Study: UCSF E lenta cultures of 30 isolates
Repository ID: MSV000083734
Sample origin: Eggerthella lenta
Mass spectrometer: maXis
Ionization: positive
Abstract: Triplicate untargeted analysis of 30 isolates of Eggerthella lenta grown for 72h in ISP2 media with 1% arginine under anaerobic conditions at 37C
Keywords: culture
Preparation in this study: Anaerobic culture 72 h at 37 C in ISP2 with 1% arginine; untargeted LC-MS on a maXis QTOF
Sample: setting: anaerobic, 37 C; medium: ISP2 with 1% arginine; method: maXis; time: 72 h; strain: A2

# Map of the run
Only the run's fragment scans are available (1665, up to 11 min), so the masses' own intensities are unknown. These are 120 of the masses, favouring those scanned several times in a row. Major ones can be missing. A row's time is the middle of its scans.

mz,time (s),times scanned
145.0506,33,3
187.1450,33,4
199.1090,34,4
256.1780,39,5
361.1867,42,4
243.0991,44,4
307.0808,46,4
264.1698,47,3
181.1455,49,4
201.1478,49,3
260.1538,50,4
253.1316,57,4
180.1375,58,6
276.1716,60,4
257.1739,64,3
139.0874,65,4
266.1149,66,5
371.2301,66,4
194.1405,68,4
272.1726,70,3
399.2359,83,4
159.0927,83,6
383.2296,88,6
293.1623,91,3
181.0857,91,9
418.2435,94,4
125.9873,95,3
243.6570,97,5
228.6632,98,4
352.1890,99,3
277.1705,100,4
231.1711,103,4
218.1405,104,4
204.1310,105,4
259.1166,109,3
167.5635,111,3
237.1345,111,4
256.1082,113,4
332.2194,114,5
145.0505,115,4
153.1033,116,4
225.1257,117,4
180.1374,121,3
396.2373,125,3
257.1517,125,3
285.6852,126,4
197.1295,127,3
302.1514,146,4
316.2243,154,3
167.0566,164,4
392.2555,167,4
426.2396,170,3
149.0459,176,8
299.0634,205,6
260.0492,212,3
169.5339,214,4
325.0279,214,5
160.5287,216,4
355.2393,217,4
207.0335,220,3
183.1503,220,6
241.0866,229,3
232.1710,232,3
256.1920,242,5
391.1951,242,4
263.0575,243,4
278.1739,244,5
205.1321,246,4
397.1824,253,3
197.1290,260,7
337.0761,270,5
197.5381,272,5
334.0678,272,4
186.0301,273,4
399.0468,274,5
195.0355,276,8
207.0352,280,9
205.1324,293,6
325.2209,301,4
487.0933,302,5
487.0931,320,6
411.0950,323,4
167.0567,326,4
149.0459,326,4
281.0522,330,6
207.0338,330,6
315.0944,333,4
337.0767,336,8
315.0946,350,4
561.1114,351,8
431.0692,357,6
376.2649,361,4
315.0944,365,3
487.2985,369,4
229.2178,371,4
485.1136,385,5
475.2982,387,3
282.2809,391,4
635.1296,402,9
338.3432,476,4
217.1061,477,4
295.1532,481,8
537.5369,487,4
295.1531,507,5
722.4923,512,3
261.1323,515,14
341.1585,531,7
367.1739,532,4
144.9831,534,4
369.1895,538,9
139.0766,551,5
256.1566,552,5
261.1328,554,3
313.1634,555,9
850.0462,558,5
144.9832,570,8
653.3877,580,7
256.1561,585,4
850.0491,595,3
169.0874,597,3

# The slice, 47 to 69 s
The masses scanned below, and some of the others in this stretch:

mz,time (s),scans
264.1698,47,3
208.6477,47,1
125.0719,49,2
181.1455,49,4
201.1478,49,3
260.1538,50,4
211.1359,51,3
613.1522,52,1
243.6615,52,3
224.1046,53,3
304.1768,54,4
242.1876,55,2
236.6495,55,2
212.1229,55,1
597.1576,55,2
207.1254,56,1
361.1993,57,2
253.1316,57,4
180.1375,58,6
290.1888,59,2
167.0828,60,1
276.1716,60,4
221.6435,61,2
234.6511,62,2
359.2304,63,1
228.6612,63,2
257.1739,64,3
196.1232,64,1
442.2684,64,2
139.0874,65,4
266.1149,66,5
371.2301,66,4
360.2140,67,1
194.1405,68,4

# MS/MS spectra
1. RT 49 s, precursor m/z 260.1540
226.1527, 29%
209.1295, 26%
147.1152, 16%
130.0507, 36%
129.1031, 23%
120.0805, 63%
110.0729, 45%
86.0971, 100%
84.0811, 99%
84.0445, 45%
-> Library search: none. No formula scored well. By mass alone: 129.1031 C6H13N2O+, 86.0971 C5H12N+, 84.0811 C5H10N+, 84.0445 C4H6NO+. Commonly read as 86.0971 (leucine or isoleucine immonium), 84.0811 (lysine or pipecolate immonium), 84.0445 (glutamate or glutamine fragment), though other structures fit.

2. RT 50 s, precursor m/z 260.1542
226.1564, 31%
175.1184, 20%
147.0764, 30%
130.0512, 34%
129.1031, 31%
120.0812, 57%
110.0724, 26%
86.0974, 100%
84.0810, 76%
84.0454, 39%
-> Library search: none. No formula scored well. By mass alone: 129.1031 C6H13N2O+, 86.0974 C5H12N+, 84.0810 C5H10N+, 84.0454 C4H6NO+. Commonly read as 86.0974 (leucine or isoleucine immonium), 84.0810 (lysine or pipecolate immonium), 84.0454 (glutamate or glutamine fragment), though other structures fit.

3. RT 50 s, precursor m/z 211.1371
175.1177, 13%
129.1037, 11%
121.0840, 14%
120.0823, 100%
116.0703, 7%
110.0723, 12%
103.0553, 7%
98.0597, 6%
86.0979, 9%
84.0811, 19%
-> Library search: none. No formula scored well.

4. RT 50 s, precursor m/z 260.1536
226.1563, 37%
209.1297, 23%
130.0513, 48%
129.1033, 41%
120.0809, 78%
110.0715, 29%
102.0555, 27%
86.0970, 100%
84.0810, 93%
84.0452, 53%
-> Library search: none. No formula scored well. By mass alone: 129.1033 C6H13N2O+, 86.0970 C5H12N+, 84.0810 C5H10N+, 84.0452 C4H6NO+. Commonly read as 86.0970 (leucine or isoleucine immonium), 84.0810 (lysine or pipecolate immonium), 84.0452 (glutamate or glutamine fragment), though other structures fit.

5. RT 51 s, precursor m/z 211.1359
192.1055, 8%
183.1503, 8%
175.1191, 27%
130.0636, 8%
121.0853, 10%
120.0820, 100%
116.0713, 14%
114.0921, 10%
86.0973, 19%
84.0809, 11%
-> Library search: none. No formula scored well.

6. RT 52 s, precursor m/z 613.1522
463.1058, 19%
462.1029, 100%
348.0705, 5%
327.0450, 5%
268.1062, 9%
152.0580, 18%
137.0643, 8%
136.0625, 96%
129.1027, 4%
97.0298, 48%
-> Peaks explained: 136.0625 C5H6N5+, 129.1027 C6H13N2O+. Ion C20H26N10O11P+, likely [M+H]+ of C20H25N10O11P; structure open. Confidence 0.98. Class: Purine nucleotides.
Possible structures for C20H25N10O11P [M+H]+ (probability):
- Nc1nc2c(ncn2C2OC(CO)C(O)C2OP(=O)(O)OCC2OC(n3cnc4c(N)ncnc43)C(O)C2O)c(=O)[nH]1 0.24
- Nc1nc2c(ncn2C2OC(COP(=O)(O)OC3C(CO)OC(n4cnc5c(N)ncnc54)C3O)C(O)C2O)c(=O)[nH]1 0.17
- Nc1nc2c(ncn2C2OC(CO)C(OP(=O)(O)OCC3OC(n4cnc5c(N)ncnc54)C(O)C3O)C2O)c(=O)[nH]1 0.07
- Nc1nc2c(ncn2C2OC(COP(=O)(O)OCC3OC(n4cnc5c(N)ncnc54)C(O)C3O)C(O)C2O)c(=O)[nH]1 0.03
- none of these 0.49

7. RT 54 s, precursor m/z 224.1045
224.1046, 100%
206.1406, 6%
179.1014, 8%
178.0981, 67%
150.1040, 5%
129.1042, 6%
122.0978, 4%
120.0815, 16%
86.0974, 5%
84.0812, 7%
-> Fragment formulas: 178.0981 C9H12N3O+, 120.0815 C8H10N+, 84.0812 C5H10N+. Ion formula probably C10H14N3O3+. Confidence 0.58.
Possible structures for C10H13N3O3 [M+H]+ (probability):
- 2-(but-2-enoylamino)-3-(1H-imidazol-5-yl)propanoic acid, CC=CC(=O)NC(Cc1cnc[nH]1)C(=O)O (in silico) 0.12
- none of these 0.88

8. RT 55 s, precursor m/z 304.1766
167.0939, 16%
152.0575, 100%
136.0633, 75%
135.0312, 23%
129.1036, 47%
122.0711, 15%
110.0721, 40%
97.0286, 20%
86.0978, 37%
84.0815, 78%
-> Ion formula probably C15H22N5O2+. This spectrum alone may not be enough to confirm it. Confidence 0.55.
Possible structures for C15H21N5O2 [M+H]+ (probability):
- N=C(N)NCCCC1NC(=O)C(Cc2ccccc2)NC1=O 0.27
- none of these 0.73

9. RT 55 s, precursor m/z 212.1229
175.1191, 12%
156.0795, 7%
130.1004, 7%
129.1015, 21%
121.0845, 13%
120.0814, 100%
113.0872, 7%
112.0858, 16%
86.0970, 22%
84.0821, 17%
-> Ion C10H18N3S+, likely [M+H]+ of C10H17N3S; structure open. A better scan would help confirm this. Confidence 0.77.
Possible structures for C10H17N3S [M+H]+ (probability):
- Pramipexole, CCCNC1CCc2nc(N)sc2C1 0.16
- none of these 0.84

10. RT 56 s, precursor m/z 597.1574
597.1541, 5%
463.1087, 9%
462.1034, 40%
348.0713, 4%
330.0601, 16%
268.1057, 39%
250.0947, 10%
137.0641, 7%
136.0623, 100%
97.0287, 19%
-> Peaks explained: 136.0623 C5H6N5+, 97.0287 C5H5O2+. Ion C20H26N10O10P+, likely [M+H]+ of C20H25N10O10P; structure open. Confidence 0.99. Class: Purine nucleotides.
Possible structures for C20H25N10O10P [M+H]+ (probability):
- Nc1ncnc2c1ncn2C1OC(COP(=O)(O)OC2C(CO)OC(n3cnc4c(N)ncnc43)C2O)C(O)C1O 0.46
- Nc1ncnc2c1ncn2C1OC(COP(=O)(O)OC2C(O)C(CO)OC2n2cnc3c(N)ncnc32)C(O)C1O 0.18
- Nc1ncnc2c1ncn2C1OC(COP(=O)(O)OCC2OC(n3cnc4c(N)ncnc43)C(O)C2O)C(O)C1O 0.03
- Nc1ncnc2c1ncn2C1OC(CO)C(OP(=O)(O)OC2C(CO)OC(n3cnc4c(N)ncnc43)C2O)C1O 0.03
- none of these 0.30

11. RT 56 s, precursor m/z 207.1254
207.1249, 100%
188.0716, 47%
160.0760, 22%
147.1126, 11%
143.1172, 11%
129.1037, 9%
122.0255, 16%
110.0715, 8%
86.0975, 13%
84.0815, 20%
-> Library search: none. No formula scored well. By mass alone: 86.0975 C5H12N+, 84.0815 C5H10N+. Commonly read as 86.0975 (leucine or isoleucine immonium), 84.0815 (lysine or pipecolate immonium), though other structures fit.

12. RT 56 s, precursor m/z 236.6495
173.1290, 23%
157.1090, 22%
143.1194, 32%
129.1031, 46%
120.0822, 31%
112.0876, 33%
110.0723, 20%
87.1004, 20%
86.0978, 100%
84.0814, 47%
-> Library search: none. No formula scored well.

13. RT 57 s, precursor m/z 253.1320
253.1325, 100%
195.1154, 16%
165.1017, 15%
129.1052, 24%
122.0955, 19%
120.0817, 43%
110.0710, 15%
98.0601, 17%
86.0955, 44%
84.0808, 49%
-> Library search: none. No formula scored well. By mass alone: 120.0817 C8H10N+, 84.0808 C5H10N+. Commonly read as 120.0817 (phenylalanine immonium), 84.0808 (lysine or pipecolate immonium), though other structures fit.

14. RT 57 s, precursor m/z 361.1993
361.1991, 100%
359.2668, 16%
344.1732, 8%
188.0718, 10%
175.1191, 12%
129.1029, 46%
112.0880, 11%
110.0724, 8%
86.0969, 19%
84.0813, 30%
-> Assigned ions: 129.1029 C6H13N2O+, 86.0969 C5H12N+, 84.0813 C5H10N+. Ion formula probably C17H25N6O3+. Confidence 0.51.
Possible structures for C17H24N6O3 [M+H]+ (probability):
- N=C(N)NCCCC(N)C(=O)NC(Cc1c[nH]c2ccccc12)C(=O)O 0.43
- none of these 0.57

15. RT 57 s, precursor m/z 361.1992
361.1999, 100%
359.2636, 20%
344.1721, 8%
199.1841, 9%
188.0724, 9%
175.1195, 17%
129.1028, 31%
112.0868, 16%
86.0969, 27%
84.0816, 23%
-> Assigned product ions: 344.1721 C17H22N5O3+, 175.1195 C6H15N4O2+, 129.1028 C6H13N2O+, 112.0868 C5H10N3+, 86.0969 C5H12N+, 84.0816 C5H10N+. Ion formula probably C17H25N6O3+. Confidence 0.51.
Possible structures for C17H24N6O3 [M+H]+ (probability):
- N=C(N)NCCCC(N)C(=O)NC(Cc1c[nH]c2ccccc12)C(=O)O 0.43
- none of these 0.57

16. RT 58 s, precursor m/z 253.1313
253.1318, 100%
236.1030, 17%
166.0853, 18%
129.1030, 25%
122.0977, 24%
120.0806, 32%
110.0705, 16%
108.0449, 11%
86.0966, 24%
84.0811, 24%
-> Ion formula probably C11H17N4O3+. A better scan would help confirm this. Confidence 0.52.

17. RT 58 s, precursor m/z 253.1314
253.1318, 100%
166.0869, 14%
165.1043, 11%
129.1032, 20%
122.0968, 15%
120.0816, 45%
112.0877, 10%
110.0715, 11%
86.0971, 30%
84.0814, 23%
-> Ion formula probably C11H17N4O3+. A better scan would help confirm this. Confidence 0.56.

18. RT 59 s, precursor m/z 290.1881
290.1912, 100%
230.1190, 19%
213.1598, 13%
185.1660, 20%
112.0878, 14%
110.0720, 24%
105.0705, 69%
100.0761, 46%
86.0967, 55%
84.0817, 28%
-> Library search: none. Tentative formulas, best first: C14H29NO3P+ 0.31; C16H24N3O2+ 0.09. By mass alone: 105.0705 C8H9+, 86.0967 C5H12N+, 84.0817 C5H10N+. Commonly read as 86.0967 (leucine or isoleucine immonium), 84.0817 (lysine or pipecolate immonium), though other structures fit.

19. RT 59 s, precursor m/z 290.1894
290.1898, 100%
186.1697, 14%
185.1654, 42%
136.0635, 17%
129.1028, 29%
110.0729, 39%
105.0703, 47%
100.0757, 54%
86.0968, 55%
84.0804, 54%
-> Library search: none. Tentative formulas, best first: C13H28N3O2S+ 0.16; C14H29NO3P+ 0.15. By mass alone: 129.1028 C6H13N2O+, 105.0703 C8H9+, 86.0968 C5H12N+, 84.0804 C5H10N+. Commonly read as 86.0968 (leucine or isoleucine immonium), 84.0804 (lysine or pipecolate immonium), though other structures fit.

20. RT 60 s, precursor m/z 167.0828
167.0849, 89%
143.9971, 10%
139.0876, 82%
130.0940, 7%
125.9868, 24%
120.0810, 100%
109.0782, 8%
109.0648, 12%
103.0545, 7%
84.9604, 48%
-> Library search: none. No formula scored well. Losses from the precursor: CO to 139.0876. By mass alone: 139.0876 C7H11N2O+, 120.0810 C8H10N+, 103.0545 C8H7+. Commonly read as 120.0810 (phenylalanine immonium), though other structures fit.

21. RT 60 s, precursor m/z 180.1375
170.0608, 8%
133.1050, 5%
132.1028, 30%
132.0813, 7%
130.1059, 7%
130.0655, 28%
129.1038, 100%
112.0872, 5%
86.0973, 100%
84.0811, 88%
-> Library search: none. No formula scored well. By mass alone: 86.0973 C5H12N+, 84.0811 C5H10N+. Commonly read as 86.0973 (leucine or isoleucine immonium), 84.0811 (lysine or pipecolate immonium), though other structures fit.

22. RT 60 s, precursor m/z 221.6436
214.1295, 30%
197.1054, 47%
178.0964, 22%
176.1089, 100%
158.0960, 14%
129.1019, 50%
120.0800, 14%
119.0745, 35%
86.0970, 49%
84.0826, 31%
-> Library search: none. No formula scored well.

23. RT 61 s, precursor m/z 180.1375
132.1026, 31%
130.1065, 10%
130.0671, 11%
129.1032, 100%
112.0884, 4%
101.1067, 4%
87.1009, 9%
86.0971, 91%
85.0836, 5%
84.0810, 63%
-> Ion formula probably C11H18NO+. This spectrum alone may not be enough to confirm it. Confidence 0.63.

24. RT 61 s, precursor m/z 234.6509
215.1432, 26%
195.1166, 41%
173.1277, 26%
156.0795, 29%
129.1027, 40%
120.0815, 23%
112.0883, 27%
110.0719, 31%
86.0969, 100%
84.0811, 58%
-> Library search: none. No formula scored well.

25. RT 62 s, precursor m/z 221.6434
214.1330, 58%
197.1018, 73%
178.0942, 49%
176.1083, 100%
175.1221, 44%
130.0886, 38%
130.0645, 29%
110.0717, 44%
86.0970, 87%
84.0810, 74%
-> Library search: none. No formula scored well.

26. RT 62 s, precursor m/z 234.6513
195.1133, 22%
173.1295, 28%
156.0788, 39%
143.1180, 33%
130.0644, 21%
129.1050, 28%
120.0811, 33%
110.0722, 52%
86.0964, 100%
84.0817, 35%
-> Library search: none. No formula scored well.

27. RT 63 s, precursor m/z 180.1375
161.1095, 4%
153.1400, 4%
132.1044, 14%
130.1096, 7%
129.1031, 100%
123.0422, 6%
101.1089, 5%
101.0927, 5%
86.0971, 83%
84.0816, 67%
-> Ion formula probably C11H18NO+. This spectrum alone may not be enough to confirm it. Confidence 0.65.

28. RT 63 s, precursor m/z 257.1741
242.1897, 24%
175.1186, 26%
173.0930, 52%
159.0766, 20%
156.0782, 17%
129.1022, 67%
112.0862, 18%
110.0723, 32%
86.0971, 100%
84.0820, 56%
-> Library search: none. No formula scored well. By mass alone: 86.0971 C5H12N+. Commonly read as 86.0971 (leucine or isoleucine immonium), though other structures fit.

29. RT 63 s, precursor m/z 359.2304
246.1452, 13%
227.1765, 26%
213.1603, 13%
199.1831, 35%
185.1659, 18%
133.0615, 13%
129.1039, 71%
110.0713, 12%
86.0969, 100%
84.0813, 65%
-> Fragment formulas: 227.1765 C12H23N2O2+, 86.0969 C5H12N+, 84.0813 C5H10N+. [M+H]+ of C16H30N4O5; a weak lead is Ile-Leu-Asn, CCC(C)C(N)C(=O)NC(CC(C)C)C(=O)NC(CC(N)=O)C(=O)O or something close to it. Confidence 0.51. Class: Polypeptides.
Possible structures for C16H30N4O5 [M+H]+ (probability):
- Ile-Leu-Asn, CCC(C)C(N)C(=O)NC(CC(C)C)C(=O)NC(CC(N)=O)C(=O)O 0.05
- Leu-Ile-Asn, CCC(C)C(NC(=O)C(N)CC(C)C)C(=O)NC(CC(N)=O)C(=O)O 0.04
- Leu-Leu-Asn, CC(C)CC(N)C(=O)NC(CC(C)C)C(=O)NC(CC(N)=O)C(=O)O 0.04
- Ile-Ile-Asn, CCC(C)C(N)C(=O)NC(C(=O)NC(CC(N)=O)C(=O)O)C(C)CC 0.03
- none of these 0.84

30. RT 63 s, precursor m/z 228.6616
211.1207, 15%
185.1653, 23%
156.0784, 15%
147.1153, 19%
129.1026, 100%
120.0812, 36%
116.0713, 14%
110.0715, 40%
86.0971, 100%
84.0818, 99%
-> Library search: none. No formula scored well.

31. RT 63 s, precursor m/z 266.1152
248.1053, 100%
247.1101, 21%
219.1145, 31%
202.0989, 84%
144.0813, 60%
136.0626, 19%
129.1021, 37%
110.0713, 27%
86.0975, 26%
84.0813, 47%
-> Fragments: 202.0989 C11H12N3O+, 144.0813 C10H10N+. Ion formula probably C12H16N3O4+. Confidence 0.60.
Possible structures for C12H15N3O4 [M+H]+ (probability):
- O=C(O)C(Cc1cnc[nH]1)NCc1ccc(CO)o1 0.18
- none of these 0.82

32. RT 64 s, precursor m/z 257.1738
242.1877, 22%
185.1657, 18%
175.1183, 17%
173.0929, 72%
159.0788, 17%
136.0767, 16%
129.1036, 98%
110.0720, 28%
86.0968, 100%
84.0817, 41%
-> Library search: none. No formula scored well. By mass alone: 86.0968 C5H12N+, 84.0817 C5H10N+. Commonly read as 86.0968 (leucine or isoleucine immonium), 84.0817 (lysine or pipecolate immonium), though other structures fit.

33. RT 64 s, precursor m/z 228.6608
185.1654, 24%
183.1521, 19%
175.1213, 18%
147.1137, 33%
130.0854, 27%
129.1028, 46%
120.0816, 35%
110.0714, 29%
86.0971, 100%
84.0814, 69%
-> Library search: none. No formula scored well.

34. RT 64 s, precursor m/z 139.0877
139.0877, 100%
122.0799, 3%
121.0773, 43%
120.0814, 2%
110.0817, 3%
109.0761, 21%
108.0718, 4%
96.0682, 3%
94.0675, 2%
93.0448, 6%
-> Ion formula C7H11N2O+; adduct and structure open. A better scan would help confirm this.

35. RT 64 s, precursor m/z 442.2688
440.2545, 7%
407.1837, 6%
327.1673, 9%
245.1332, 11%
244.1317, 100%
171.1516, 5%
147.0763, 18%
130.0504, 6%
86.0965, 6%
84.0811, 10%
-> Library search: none. No formula scored well. By mass alone: 147.0763 C5H11N2O3+, 130.0504 C5H8NO3+, 86.0965 C5H12N+, 84.0811 C5H10N+.

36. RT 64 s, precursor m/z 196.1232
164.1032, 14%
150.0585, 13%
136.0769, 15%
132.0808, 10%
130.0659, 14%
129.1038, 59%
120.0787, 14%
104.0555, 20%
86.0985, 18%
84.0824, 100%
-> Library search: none. No formula scored well. By mass alone: 136.0769 C8H10NO+.

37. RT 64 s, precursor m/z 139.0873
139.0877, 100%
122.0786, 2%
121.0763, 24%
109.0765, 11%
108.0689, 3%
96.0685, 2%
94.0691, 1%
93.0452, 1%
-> Fragment formulas: 121.0763 C7H9N2+, 109.0765 C6H9N2+, 93.0452 C5H5N2+. Ion C7H11N2O+, likely [M+H]+ of C7H10N2O; structure open. Confidence 0.93.
Possible structures for C7H10N2O [M+H]+ (probability):
- 2-(3-methylpyrazin-2-yl)ethanol, Cc1nccnc1CCO 0.30
- 2-(6-methylpyrazin-2-yl)ethanol, Cc1cncc(CCO)n1 0.21
- 2-(5-methylpyrazin-2-yl)ethanol, Cc1cnc(CCO)cn1 0.05
- 3-(2-methyl-1H-imidazol-5-yl)prop-2-en-1-ol, Cc1ncc(C=CCO)[nH]1 0.03
- none of these 0.41

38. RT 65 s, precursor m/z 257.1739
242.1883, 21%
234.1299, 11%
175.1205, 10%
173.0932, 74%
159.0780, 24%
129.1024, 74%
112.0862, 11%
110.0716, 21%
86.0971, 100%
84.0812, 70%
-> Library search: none. No formula scored well. By mass alone: 86.0971 C5H12N+, 84.0812 C5H10N+. Commonly read as 86.0971 (leucine or isoleucine immonium), 84.0812 (lysine or pipecolate immonium), though other structures fit.

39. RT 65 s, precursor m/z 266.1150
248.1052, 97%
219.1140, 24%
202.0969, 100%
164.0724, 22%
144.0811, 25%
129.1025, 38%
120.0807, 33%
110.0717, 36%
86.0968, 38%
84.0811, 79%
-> Fragment formulas: 202.0969 C11H12N3O+, 86.0968 C5H12N+, 84.0811 C5H10N+. Ion formula probably C12H16N3O4+. Confidence 0.60.
Possible structures for C12H15N3O4 [M+H]+ (probability):
- O=C(O)C(Cc1cnc[nH]1)NCc1ccc(CO)o1 0.19
- none of these 0.81

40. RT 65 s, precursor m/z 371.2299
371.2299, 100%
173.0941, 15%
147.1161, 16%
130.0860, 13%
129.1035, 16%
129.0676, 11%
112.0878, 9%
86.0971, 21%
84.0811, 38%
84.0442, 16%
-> Peaks explained: 147.1161 C11H15+, 86.0971 C5H12N+, 84.0811 C5H10N+, 84.0442 C4H6NO+. Ion formula C17H31N4O5+; adduct and structure open. Confidence 1.00. Class: Polypeptides.
Possible structures (probability):
- Pyroglutamylisoleucyllysine, CCC(C)C(NC(=O)C1CCC(=O)N1)C(=O)NC(CCCCN)C(=O)O as [M+H]+ 0.20
- PyroGlu-Leu-Lys, CC(C)CC(NC(=O)C1CCC(=O)N1)C(=O)NC(CCCCN)C(=O)O as [M+H]+ 0.07
- glutamylisoleucyllysine, CCC(C)C(NC(=O)C(N)CCC(=O)O)C(=O)NC(CCCCN)C(=O)O as [M+H-H2O]+ 0.04
- glutamylleucyllysine, CC(C)CC(NC(=O)C(N)CCC(=O)O)C(=O)NC(CCCCN)C(=O)O as [M+H-H2O]+ 0.04
- none of these 0.65

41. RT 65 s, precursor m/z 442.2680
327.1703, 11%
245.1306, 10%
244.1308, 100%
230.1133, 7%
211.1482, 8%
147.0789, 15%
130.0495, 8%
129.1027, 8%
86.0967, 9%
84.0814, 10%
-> Ion formula probably C20H36N5O6+. This spectrum alone may not be enough to confirm it. Confidence 0.63.

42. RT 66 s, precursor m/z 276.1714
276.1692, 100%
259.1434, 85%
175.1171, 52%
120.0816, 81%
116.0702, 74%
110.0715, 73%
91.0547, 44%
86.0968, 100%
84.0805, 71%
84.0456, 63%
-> Ion formula probably C15H22N3O2+. Confidence 0.89.

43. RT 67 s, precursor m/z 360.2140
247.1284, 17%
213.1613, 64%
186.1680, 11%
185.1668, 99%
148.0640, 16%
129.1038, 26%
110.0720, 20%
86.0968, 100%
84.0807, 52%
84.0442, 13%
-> Assigned ions: 247.1284 C10H19N2O5+, 213.1613 C11H21N2O2+, 110.0720 C5H8N3+, 86.0968 C5H12N+, 84.0807 C5H10N+, 84.0442 C4H6NO+. Ion C16H30N3O6+, likely [M+H]+ of C16H29N3O6; structure open. Confidence 0.95. Class: Polypeptides.
Possible structures for C16H29N3O6 [M+H]+ (probability):
- Leu-Val-Glu, CC(C)CC(N)C(=O)NC(C(=O)NC(CCC(=O)O)C(=O)O)C(C)C 0.18
- Ile-Val-Glu, CCC(C)C(N)C(=O)NC(C(=O)NC(CCC(=O)O)C(=O)O)C(C)C 0.09
- Val-Leu-Glu, CC(C)CC(NC(=O)C(N)C(C)C)C(=O)NC(CCC(=O)O)C(=O)O 0.04
- none of these 0.69

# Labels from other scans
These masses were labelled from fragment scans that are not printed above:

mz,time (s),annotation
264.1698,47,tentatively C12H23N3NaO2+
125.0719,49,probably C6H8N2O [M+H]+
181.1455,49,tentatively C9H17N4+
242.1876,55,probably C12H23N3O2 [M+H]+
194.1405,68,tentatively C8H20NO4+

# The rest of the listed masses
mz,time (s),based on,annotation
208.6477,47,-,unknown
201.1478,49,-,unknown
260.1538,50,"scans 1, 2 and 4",unknown
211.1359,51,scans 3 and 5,unknown
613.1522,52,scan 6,probably C20H25N10O11P [M+H]+
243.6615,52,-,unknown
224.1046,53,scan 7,tentatively C10H14N3O3+
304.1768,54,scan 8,tentatively C15H22N5O2+
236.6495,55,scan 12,unknown
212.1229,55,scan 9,probably C10H17N3S [M+H]+
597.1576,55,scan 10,probably C20H25N10O10P [M+H]+
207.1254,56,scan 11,unknown
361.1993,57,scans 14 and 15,tentatively C17H25N6O3+
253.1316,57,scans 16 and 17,tentatively C11H17N4O3+
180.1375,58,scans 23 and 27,tentatively C11H18NO+
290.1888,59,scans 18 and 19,unknown
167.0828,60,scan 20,unknown
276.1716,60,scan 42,tentatively C15H22N3O2+
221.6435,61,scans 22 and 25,unknown
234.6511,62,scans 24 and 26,unknown
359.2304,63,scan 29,"tentatively Ile-Leu-Asn or an isomer, C16H30N4O5 [M+H]+"
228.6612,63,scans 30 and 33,unknown
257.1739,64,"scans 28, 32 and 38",unknown
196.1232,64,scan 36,unknown
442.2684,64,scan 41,tentatively C20H36N5O6+
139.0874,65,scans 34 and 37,probably C7H10N2O [M+H]+
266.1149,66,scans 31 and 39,tentatively C12H16N3O4+
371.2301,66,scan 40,C17H31N4O5+
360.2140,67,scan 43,probably C16H29N3O6 [M+H]+